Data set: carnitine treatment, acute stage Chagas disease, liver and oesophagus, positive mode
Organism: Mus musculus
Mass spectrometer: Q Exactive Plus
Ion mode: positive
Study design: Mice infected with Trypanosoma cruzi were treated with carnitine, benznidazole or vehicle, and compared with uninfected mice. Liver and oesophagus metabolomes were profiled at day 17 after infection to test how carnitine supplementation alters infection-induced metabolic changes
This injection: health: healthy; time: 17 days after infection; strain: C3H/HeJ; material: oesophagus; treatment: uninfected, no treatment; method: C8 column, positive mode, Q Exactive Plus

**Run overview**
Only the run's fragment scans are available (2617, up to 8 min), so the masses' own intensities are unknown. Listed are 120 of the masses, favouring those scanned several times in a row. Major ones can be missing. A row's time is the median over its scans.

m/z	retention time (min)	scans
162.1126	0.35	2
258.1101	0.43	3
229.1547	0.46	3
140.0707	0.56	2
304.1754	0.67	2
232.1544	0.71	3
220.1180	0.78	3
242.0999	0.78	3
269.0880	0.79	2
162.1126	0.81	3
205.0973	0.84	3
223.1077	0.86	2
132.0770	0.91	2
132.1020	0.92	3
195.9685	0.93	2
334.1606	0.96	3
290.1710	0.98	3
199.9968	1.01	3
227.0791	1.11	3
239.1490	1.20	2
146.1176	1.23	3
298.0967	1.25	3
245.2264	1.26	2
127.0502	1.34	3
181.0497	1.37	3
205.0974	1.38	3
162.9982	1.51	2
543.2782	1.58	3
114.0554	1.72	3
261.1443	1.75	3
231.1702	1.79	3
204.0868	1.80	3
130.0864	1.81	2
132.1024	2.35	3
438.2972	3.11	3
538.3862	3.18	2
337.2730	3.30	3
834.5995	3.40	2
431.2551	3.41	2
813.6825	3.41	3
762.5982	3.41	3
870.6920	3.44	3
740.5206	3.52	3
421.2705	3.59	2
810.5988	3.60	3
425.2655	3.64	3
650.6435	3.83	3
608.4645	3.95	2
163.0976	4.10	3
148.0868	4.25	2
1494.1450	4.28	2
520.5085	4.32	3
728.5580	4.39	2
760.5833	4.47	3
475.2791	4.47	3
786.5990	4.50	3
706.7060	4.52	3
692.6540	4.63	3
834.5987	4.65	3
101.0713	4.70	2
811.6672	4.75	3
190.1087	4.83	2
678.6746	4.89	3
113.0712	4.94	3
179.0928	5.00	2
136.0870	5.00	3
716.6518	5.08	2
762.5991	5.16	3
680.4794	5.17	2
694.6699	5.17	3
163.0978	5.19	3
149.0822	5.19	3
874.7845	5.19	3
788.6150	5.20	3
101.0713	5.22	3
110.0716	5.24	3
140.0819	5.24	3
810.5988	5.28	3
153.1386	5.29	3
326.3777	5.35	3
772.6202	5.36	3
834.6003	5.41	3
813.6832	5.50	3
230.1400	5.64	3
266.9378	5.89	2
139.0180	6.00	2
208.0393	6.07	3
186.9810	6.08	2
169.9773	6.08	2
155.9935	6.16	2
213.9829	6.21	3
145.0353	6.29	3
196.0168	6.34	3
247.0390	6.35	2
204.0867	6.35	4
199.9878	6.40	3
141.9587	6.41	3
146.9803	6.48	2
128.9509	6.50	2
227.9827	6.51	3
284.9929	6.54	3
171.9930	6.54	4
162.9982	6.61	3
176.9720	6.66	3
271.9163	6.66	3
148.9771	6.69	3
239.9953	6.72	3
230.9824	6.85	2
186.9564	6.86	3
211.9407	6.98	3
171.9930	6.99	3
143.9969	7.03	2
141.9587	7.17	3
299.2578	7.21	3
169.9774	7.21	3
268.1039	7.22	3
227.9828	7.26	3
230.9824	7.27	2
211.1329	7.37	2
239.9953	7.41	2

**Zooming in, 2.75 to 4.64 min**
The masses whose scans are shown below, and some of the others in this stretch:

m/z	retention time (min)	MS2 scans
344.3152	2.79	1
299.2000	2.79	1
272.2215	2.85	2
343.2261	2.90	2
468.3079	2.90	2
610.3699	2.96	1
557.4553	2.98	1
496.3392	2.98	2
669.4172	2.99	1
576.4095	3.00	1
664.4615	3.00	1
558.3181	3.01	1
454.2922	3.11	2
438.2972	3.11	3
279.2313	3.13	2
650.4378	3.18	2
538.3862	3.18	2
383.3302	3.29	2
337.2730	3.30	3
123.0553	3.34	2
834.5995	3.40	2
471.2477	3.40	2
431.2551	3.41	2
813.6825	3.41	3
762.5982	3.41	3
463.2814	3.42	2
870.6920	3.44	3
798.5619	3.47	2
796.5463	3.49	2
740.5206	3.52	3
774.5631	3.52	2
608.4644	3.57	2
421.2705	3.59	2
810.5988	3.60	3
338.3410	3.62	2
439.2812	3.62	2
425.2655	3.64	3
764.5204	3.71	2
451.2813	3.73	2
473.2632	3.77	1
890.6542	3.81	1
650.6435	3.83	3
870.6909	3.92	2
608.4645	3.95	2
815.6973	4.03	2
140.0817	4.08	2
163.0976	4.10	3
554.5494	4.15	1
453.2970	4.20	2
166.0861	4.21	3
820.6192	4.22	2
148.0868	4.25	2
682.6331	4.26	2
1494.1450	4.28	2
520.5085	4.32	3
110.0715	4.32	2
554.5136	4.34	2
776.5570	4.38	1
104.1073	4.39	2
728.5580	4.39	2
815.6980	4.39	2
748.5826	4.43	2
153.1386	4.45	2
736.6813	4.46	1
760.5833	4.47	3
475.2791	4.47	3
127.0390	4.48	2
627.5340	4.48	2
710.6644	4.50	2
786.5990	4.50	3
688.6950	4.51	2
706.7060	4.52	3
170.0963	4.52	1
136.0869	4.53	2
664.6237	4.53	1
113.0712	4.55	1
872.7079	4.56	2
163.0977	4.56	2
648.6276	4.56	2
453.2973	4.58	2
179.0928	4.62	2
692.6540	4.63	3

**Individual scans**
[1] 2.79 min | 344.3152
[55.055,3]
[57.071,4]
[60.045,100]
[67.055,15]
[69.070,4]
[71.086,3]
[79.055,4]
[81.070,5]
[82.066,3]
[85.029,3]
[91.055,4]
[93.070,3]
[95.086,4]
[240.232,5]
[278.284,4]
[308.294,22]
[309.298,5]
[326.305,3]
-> C20H42NO3+; most likely C20H41NO3 as [M+H]+. No structure assigned.
Fragment ions:
  308.294 C20H38NO+ (2 H2O lost)
  278.284 C19H36N+
  240.232 C15H30NO+
  95.086 C7H11+
  81.070 C6H9+
  67.055 C5H7+
  60.045 C2H6NO+
  57.071 C4H9+

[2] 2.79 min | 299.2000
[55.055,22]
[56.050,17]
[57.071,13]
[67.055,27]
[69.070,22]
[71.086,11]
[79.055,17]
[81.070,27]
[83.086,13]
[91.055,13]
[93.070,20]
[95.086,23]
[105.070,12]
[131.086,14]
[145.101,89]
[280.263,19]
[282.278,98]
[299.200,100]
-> Composition C20H27O2+; not identified further.
Fragment ions:
  299.200 C20H27O2+ precursor
  145.101 C11H13+
  131.086 C10H11+
  105.070 C8H9+
  95.086 C7H11+
  93.070 C7H9+
  91.055 C7H7+
  83.086 C6H11+
  81.070 C6H9+
  79.055 C6H7+
  71.086 C5H11+
  69.070 C5H9+
  67.055 C5H7+
  57.071 C4H9+
  55.055 C4H7+

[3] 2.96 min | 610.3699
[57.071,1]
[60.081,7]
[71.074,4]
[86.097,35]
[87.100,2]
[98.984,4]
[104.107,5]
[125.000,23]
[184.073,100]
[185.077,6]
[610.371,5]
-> Tentatively the lipid PC 21:1;O2 (C29H56NO10P, [M+H]+).
Fragment ions:
  610.371 C29H57NO10P+ precursor
  184.073 C5H15NO4P+
  125.000 C2H6O4P+
  104.107 C5H14NO+
  86.097 C5H12N+
  60.081 C3H10N+

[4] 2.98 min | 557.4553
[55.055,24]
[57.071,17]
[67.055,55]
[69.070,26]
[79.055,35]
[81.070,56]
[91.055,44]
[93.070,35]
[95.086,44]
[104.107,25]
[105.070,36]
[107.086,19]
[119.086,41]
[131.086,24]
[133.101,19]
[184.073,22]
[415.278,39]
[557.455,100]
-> Fragments with one fitting formula: 133.101 C10H13+, 131.086 C10H11+, 119.086 C9H11+, 107.086 C8H11+, 105.070 C8H9+, 104.107 C5H14NO+, 95.086 C7H11+, 93.070 C7H9+, 91.055 C7H7+, 81.070 C6H9+, 79.055 C6H7+, 69.070 C5H9+, 67.055 C5H7+, 57.071 C4H9+, 55.055 C4H7+. Commonly read as 104.107 (choline), 91.055 (benzyl or tropylium), though other structures fit. No formula scored well. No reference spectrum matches.

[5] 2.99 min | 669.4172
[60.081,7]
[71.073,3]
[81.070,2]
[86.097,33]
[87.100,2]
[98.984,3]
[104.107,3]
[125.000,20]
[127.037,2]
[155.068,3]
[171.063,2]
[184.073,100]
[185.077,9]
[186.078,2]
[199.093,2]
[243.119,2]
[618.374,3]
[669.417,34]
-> Fragments with one fitting formula: 86.097 C5H12N+, 60.081 C3H10N+. No formula scored well. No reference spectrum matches.

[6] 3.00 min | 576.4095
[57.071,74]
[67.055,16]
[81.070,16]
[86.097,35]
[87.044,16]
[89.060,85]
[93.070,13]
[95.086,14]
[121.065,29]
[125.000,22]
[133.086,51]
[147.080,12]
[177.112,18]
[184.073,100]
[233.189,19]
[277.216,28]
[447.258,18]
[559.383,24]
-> Mass differences fit NH3 to 559.383. Fragments with one fitting formula: 121.065 C8H9O+, 95.086 C7H11+, 93.070 C7H9+, 89.060 C4H9O2+, 87.044 C4H7O2+, 86.097 C5H12N+, 81.070 C6H9+, 67.055 C5H7+, 57.071 C4H9+. Commonly read as 89.060 (polyethylene glycol unit), though other structures fit. No formula scored well. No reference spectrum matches.

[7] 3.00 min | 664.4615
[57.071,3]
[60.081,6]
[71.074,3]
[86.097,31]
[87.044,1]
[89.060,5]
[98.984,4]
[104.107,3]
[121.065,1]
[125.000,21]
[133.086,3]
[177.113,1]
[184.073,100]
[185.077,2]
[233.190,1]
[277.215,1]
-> Fragments with one fitting formula: 89.060 C4H9O2+, 86.097 C5H12N+, 60.081 C3H10N+. No formula scored well. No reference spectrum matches.

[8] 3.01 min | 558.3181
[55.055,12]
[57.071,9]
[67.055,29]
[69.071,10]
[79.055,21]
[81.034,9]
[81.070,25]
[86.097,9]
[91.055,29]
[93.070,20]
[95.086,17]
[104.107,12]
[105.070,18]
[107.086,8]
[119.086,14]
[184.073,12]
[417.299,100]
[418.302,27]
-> Composition C28H49NO8P+; not identified further. Class: Glycerophospholipids.
Fragment ions:
  184.073 C5H15NO4P+
  119.086 C9H11+
  107.086 C8H11+
  105.070 C8H9+
  104.107 C5H14NO+
  95.086 C7H11+
  93.070 C7H9+
  91.055 C7H7+
  86.097 C5H12N+
  81.070 C6H9+
  81.034 C5H5O+
  79.055 C6H7+
  69.071 C5H9+
  67.055 C5H7+
  57.071 C4H9+
  55.055 C4H7+

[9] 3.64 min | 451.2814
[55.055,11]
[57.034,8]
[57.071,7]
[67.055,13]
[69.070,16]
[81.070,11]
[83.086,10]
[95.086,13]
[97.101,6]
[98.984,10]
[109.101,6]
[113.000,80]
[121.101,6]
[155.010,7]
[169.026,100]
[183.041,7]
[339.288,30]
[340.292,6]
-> Tentatively CCCCCCCCC=CCCCCCCCC(=O)OCC(O)COP(=O)(O)OC or a related isomer (C22H43O7P, [M+H]+). Class: Glycerophospholipids.
Fragment ions:
  183.041 C5H12O5P+
  169.026 C4H10O5P+
  155.010 C3H8O5P+
  121.101 C9H13+
  113.000 CH6O4P+
  109.101 C8H13+
  98.984 H4O4P+
  97.101 C7H13+
  95.086 C7H11+
  83.086 C6H11+
  81.070 C6H9+
  69.070 C5H9+
  67.055 C5H7+
  57.071 C4H9+
  57.034 C3H5O+
  55.055 C4H7+
Candidates for C22H43O7P [M+H]+, with the chance of each:
  49% CCCCCCCCC=CCCCCCCCC(=O)OCC(O)COP(=O)(O)OC
  7% CCCCCCCCC=CCCCCCCCC(=O)OC(CO)COP(=O)(O)OC
  44% not listed

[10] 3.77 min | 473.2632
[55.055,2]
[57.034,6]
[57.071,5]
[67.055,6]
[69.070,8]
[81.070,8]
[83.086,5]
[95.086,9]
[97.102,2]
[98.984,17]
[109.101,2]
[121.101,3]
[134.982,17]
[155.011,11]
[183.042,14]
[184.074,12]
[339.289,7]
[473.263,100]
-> Comes out with scan 9, and together they fit one molecule, C22H43O7P, as [M+H]+ there and [M+Na]+ here. Without that clue: Fragments with one fitting formula: 121.101 C9H13+, 109.101 C8H13+, 97.102 C7H13+, 95.086 C7H11+, 83.086 C6H11+, 81.070 C6H9+, 69.070 C5H9+, 67.055 C5H7+, 57.071 C4H9+, 57.034 C3H5O+, 55.055 C4H7+. No formula scored well. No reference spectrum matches.

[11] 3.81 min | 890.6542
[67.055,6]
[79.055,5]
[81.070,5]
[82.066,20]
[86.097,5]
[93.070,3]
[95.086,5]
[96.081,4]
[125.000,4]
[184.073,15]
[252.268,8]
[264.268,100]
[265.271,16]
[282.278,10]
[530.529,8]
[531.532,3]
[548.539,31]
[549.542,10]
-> Composition C48H92NO13+; not identified further.

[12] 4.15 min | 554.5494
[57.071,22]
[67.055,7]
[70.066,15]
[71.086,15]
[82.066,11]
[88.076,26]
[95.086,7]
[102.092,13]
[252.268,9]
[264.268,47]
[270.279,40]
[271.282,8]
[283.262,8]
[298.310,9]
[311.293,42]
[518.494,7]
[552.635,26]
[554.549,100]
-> Composition C35H72NO3+; not identified further.
Fragment ions:
  554.549 C35H72NO3+ precursor
  298.310 C19H40NO+
  270.279 C17H36NO+
  252.268 C17H34N+
  95.086 C7H11+
  71.086 C5H11+
  67.055 C5H7+
  57.071 C4H9+

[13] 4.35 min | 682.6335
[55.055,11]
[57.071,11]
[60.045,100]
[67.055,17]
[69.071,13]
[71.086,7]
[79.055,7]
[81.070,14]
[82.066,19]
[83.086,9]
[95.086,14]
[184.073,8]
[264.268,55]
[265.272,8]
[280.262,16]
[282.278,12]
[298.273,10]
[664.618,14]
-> Tentative composition C42H84NO5+.
Fragment ions:
  282.278 C18H36NO+
  95.086 C7H11+
  83.086 C6H11+
  82.066 C5H8N+
  81.070 C6H9+
  79.055 C6H7+
  71.086 C5H11+
  69.071 C5H9+
  67.055 C5H7+
  60.045 C2H6NO+
  57.071 C4H9+
  55.055 C4H7+

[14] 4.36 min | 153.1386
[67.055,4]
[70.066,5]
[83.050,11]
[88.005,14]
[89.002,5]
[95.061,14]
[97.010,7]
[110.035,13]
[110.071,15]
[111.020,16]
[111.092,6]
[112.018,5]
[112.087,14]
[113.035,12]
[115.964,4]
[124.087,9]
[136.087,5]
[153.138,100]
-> Composition C9H17N2+; not identified further. A better scan would help confirm this.

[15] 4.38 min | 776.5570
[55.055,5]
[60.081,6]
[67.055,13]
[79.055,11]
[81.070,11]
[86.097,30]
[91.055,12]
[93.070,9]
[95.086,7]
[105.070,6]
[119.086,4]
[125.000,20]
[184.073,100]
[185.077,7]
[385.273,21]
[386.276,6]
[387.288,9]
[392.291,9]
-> Tentative composition C45H79NO7P+. Class: Glycerophospholipids.
Fragment ions:
  184.073 C5H15NO4P+
  125.000 C2H6O4P+
  119.086 C9H11+
  105.070 C8H9+
  95.086 C7H11+
  93.070 C7H9+
  91.055 C7H7+
  86.097 C5H12N+
  81.070 C6H9+
  79.055 C6H7+
  67.055 C5H7+
  60.081 C3H10N+
  55.055 C4H7+

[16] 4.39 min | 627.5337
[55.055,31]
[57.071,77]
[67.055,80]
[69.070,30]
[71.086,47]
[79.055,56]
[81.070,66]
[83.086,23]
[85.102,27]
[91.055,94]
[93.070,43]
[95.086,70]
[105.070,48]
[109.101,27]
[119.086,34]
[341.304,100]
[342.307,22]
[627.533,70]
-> Tentative composition C41H71O4+.
Fragment ions:
  627.533 C41H71O4+ precursor
  341.304 C21H41O3+
  119.086 C9H11+
  109.101 C8H13+
  105.070 C8H9+
  95.086 C7H11+
  93.070 C7H9+
  91.055 C7H7+
  85.102 C6H13+
  83.086 C6H11+
  81.070 C6H9+
  79.055 C6H7+
  71.086 C5H11+
  69.070 C5H9+
  67.055 C5H7+
  57.071 C4H9+
  55.055 C4H7+

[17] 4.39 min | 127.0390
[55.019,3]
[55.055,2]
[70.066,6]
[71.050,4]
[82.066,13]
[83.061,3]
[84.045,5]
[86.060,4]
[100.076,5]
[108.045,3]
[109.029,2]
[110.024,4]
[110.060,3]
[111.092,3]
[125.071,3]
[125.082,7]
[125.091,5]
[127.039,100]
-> Mass differences fit H2O to 109.029. Fragments with one fitting formula: 109.029 C6H5O2+, 71.050 C4H7O+, 55.055 C4H7+, 55.019 C3H3O+. No formula scored well. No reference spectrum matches.

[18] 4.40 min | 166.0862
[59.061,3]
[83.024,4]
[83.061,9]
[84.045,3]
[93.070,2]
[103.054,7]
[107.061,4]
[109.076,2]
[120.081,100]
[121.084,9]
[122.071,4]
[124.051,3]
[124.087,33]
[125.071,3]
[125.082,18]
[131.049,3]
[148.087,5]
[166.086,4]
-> Likely Phenylalanine, NC(Cc1ccccc1)C(=O)O (C9H11NO2, [M+H]+). Class: Carboxylic acids and derivatives.
Fragment ions:
  166.086 C9H12NO2+ precursor
  120.081 C8H10N+ phenylalanine immonium
  103.054 C8H7+ (CH5NO2 lost)
Candidates for C9H11NO2 [M+H]+, with the chance of each:
  88% Phenylalanine, NC(Cc1ccccc1)C(=O)O
  12% not listed

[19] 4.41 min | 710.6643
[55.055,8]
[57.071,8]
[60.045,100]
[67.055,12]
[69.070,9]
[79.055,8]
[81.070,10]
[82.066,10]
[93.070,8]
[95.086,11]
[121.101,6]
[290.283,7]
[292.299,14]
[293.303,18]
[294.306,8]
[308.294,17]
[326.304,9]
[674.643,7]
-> C44H88NO5+; most likely C44H87NO5 as [M+H]+. No structure assigned. Class: Sphingolipids.
Fragment ions:
  308.294 C20H38NO+
  292.299 C20H38N+
  121.101 C9H13+
  95.086 C7H11+
  93.070 C7H9+
  82.066 C5H8N+
  81.070 C6H9+
  79.055 C6H7+
  69.070 C5H9+
  67.055 C5H7+
  60.045 C2H6NO+
  57.071 C4H9+
  55.055 C4H7+

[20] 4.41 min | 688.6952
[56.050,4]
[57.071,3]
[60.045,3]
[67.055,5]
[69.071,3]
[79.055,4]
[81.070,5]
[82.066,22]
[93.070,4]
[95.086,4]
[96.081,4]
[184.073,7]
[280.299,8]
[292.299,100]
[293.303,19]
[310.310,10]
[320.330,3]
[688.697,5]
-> Tentatively the lipid Cer 46:1;O2 (C46H91NO3, [M+H-H2O]+).
Fragment ions:
  688.697 C46H90NO2+ precursor
  292.299 C20H38N+
  96.081 C6H10N+
  95.086 C7H11+
  82.066 C5H8N+
  81.070 C6H9+
  79.055 C6H7+
  67.055 C5H7+
  56.050 C3H6N+

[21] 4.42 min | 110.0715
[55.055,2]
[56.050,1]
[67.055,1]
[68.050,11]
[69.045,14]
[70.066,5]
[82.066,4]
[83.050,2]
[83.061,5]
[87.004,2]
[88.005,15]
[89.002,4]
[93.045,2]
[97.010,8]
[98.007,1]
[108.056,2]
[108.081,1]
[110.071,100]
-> Composition C5H8N3+; not identified further.
Fragment ions:
  110.071 C5H8N3+ precursor
  93.045 C5H5N2+ (NH3 lost)
  83.061 C4H7N2+ (HCN lost)
  70.066 C4H8N+ (CN2 lost)
  69.045 C3H5N2+ (C2H3N lost)
  68.050 C4H6N+ (CH2N2 lost)
  56.050 C3H6N+ (C2H2N2 lost)
  55.055 C4H7+ (CHN3 lost)

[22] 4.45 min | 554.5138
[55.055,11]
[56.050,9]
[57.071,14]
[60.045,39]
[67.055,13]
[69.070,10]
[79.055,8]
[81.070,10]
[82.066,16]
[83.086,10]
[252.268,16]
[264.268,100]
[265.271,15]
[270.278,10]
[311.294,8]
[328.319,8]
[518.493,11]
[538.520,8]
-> Composition C34H68NO4+; not identified further.

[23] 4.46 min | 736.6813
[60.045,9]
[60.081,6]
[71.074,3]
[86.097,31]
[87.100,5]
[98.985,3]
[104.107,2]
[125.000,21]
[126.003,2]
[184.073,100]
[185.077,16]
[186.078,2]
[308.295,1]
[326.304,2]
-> Fragments with one fitting formula: 86.097 C5H12N+, 60.081 C3H10N+, 60.045 C2H6NO+. No formula scored well. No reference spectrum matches.

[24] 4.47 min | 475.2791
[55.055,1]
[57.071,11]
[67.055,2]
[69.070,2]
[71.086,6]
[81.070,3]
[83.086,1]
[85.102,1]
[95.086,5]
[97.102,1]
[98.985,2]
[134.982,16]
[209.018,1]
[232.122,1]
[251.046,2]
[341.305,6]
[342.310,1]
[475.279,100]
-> [M+Na]+ of C22H45O7P; probably CCCCCCCCCCCCCCCCCC(=O)OCC(O)COP(=O)(O)OC or a near isomer. Class: Glycerophospholipids.
Fragment ions:
  475.279 C22H45NaO7P+ precursor
  341.305 C21H41O3+
  134.982 CH5NaO4P+
  97.102 C7H13+
  95.086 C7H11+
  85.102 C6H13+
  83.086 C6H11+
  81.070 C6H9+
  71.086 C5H11+
  69.070 C5H9+
  67.055 C5H7+
  57.071 C4H9+
  55.055 C4H7+

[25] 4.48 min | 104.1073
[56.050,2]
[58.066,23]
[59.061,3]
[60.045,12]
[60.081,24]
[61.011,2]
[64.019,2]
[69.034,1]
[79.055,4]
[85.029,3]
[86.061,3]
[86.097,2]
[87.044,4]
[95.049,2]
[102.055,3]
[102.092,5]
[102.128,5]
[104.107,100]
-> Tentative composition C5H14NO+. Possibly formed in the source.
Fragment ions:
  104.107 C5H14NO+ precursor
  86.097 C5H12N+ (H2O lost)
  60.081 C3H10N+ (C2H4O lost)
  60.045 C2H6NO+ (C3H8 lost)
  58.066 C3H8N+ (C2H6O lost)
  56.050 C3H6N+

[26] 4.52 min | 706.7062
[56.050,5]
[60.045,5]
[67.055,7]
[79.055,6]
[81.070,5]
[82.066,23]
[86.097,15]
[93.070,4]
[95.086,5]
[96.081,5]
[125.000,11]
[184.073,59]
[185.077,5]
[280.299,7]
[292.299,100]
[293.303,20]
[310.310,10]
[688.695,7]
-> Elutes with scan 20, and the two masses fit one molecule, C46H91NO3, as [M+H-H2O]+ there and [M+H]+ here. Going by this scan only: Fragments with one fitting formula: 86.097 C5H12N+, 82.066 C5H8N+, 79.055 C6H7+, 67.055 C5H7+, 56.050 C3H6N+. No formula scored well. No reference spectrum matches.

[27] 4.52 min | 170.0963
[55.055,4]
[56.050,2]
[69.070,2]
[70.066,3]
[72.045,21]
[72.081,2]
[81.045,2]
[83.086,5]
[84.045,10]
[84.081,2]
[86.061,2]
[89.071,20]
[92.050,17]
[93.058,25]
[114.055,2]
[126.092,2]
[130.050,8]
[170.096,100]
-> Composition C12H12N+; not identified further.

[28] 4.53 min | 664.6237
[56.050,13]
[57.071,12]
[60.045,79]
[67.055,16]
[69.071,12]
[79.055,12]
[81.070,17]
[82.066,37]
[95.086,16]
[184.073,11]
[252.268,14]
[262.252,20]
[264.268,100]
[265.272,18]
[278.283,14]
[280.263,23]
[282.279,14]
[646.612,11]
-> Tentatively the lipid Cer 42:2;O3 (C42H81NO4, [M+H]+).
Fragment ions:
  646.612 C42H80NO3+ (H2O lost)
  282.279 C18H36NO+
  280.263 C18H34NO+
  264.268 C18H34N+
  252.268 C17H34N+
  95.086 C7H11+
  82.066 C5H8N+
  81.070 C6H9+
  79.055 C6H7+
  69.071 C5H9+
  67.055 C5H7+
  60.045 C2H6NO+
  57.071 C4H9+
  56.050 C3H6N+

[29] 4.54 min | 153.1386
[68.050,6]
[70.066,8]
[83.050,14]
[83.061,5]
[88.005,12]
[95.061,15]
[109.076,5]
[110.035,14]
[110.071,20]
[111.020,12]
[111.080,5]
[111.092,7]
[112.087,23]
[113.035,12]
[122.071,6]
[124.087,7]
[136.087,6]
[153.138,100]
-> Composition C9H17N2+; not identified further. A better scan would help confirm this.

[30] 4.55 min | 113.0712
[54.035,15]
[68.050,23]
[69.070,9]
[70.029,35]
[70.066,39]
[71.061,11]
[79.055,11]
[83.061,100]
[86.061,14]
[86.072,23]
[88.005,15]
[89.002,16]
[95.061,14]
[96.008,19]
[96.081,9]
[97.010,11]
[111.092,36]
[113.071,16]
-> C5H9N2O+; most likely C5H8N2O as [M+H]+. No structure assigned.
Fragment ions:
  113.071 C5H9N2O+ precursor
  95.061 C5H7N2+ (H2O lost)
  86.061 C4H8NO+ (HCN lost)
  83.061 C4H7N2+ (CH2O lost)
  71.061 C3H7N2+ (C2H2O lost)
  70.066 C4H8N+ (HNCO lost)
  70.029 C3H4NO+ (C2H5N lost)
  68.050 C4H6N+ (CH3NO lost)
  54.035 C3H4N+ (C2H5NO lost)
Candidates for C5H8N2O [M+H]+, with the chance of each:
  5% 2H-pyrimidin-1-ylmethanol, OCN1C=CC=NC1
  5% 3-(2-oxoethylamino)propanenitrile, N#CCCNCC=O
  90% not listed

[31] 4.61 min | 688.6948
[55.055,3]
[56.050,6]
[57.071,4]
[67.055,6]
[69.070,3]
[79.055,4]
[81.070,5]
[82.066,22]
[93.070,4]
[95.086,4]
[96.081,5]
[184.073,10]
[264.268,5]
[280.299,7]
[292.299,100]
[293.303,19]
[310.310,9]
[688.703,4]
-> Tentatively the lipid Cer 46:1;O2 (C46H91NO3, [M+H-H2O]+).
Fragment ions:
  688.703 C46H90NO2+ precursor
  292.299 C20H38N+
  280.299 C19H38N+
  264.268 C18H34N+
  96.081 C6H10N+
  95.086 C7H11+
  82.066 C5H8N+
  81.070 C6H9+
  79.055 C6H7+
  67.055 C5H7+
  56.050 C3H6N+

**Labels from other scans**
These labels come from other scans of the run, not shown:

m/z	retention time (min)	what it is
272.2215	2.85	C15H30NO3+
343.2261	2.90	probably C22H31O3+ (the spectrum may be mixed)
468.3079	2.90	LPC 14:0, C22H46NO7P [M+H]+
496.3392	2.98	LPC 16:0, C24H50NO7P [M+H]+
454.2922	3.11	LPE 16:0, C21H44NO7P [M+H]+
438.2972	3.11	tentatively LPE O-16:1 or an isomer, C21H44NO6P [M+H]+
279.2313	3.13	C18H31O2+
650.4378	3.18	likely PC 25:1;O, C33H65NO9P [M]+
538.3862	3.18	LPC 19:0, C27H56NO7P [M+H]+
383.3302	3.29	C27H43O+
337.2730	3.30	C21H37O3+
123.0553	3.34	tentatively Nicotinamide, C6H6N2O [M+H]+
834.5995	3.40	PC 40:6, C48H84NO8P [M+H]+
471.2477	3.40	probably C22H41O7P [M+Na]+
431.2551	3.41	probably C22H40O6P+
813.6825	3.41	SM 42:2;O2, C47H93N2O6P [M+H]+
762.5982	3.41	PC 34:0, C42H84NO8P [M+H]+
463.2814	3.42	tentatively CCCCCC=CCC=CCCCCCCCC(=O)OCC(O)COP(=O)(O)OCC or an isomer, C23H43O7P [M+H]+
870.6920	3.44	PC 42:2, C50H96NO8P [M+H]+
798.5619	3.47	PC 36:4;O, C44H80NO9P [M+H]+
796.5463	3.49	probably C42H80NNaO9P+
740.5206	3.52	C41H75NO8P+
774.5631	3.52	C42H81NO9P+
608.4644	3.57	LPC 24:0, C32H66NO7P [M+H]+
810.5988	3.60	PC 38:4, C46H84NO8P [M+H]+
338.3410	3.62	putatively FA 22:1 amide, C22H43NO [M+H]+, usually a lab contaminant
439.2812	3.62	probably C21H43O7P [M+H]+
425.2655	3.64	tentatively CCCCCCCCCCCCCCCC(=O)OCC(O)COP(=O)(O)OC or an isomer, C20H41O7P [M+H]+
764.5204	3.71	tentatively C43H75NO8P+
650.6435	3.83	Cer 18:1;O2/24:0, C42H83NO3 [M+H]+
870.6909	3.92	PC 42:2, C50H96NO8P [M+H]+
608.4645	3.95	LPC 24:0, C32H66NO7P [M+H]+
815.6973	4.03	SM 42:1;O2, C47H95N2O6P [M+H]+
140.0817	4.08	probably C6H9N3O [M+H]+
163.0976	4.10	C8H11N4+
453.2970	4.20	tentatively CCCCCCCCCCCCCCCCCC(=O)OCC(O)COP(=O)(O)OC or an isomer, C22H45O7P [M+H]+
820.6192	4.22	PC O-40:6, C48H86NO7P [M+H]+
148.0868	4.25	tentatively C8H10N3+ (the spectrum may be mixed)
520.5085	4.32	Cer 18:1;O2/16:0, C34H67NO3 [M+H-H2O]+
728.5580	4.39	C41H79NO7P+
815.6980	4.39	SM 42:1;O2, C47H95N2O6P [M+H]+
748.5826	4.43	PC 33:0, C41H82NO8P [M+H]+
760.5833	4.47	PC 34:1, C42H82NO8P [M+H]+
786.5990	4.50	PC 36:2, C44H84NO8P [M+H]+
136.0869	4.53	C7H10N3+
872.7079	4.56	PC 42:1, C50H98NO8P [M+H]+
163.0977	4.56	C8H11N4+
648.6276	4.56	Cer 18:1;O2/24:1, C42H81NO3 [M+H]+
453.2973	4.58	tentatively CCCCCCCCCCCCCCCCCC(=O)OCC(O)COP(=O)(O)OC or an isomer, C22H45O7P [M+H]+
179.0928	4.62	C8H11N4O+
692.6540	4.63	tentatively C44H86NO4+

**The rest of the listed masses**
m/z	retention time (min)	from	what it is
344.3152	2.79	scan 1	probably C20H41NO3 [M+H]+
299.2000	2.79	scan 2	C20H27O2+
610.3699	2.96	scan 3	tentatively PC 21:1;O2, C29H56NO10P [M+H]+
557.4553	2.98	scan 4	not assigned
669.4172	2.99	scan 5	not assigned
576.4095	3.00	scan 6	not assigned
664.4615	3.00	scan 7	not assigned
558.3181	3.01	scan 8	C28H49NO8P+
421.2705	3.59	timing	probably [M+H-H2O]+ of the molecule that gives 439.2812 (C21H43O7P)
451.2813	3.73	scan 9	tentatively CCCCCCCCC=CCCCCCCCC(=O)OCC(O)COP(=O)(O)OC or an isomer, C22H43O7P [M+H]+
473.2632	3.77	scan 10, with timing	probably [M+Na]+ of the molecule that gives 451.2813 (tentatively CCCCCCCCC=CCCCCCCCC(=O)OCC(O)COP(=O)(O)OC or an isomer)
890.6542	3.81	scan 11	probably C48H92NO13+
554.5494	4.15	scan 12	C35H72NO3+
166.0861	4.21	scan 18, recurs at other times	likely Phenylalanine, C9H11NO2 [M+H]+ (perhaps background, or a peak's tail)
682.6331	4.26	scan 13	tentatively C42H84NO5+
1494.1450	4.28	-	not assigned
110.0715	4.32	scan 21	C5H8N3+
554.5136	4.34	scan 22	probably C34H68NO4+
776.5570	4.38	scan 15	tentatively C45H79NO7P+
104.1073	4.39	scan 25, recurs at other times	tentatively C5H14NO+ (perhaps background, or a peak's tail)
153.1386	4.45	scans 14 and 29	probably C9H17N2+
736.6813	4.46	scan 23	not assigned
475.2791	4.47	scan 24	likely CCCCCCCCCCCCCCCCCC(=O)OCC(O)COP(=O)(O)OC or an isomer, C22H45O7P [M+Na]+
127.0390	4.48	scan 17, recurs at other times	not assigned (perhaps background, or a peak's tail)
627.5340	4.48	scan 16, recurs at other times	tentatively C41H71O4+ (perhaps background, or a peak's tail)
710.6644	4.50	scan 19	probably C44H87NO5 [M+H]+
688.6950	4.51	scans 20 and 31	tentatively Cer 46:1;O2, C46H91NO3 [M+H-H2O]+
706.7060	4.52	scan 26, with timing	probably [M+H]+ of the molecule that gives 688.6950 (tentatively Cer 46:1;O2)
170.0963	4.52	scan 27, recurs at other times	probably C12H12N+ (perhaps background, or a peak's tail)
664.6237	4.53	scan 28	tentatively Cer 42:2;O3, C42H81NO4 [M+H]+
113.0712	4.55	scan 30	probably C5H8N2O [M+H]+

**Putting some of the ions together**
- At 3.62 min, 2 masses probably come from one molecule, C21H43O7P: 439.2812 [M+H]+ and 421.2705 [M+H-H2O]+.
- At 3.73 min, 2 masses probably come from one molecule, tentatively CCCCCCCCC=CCCCCCCCC(=O)OCC(O)COP(=O)(O)OC or an isomer (C22H43O7P): 451.2813 [M+H]+ and 473.2632 [M+Na]+.
- At 4.51 min, 2 masses probably come from one molecule, tentatively Cer 46:1;O2 (C46H91NO3): 688.6950 [M+H-H2O]+ and 706.7060 [M+H]+.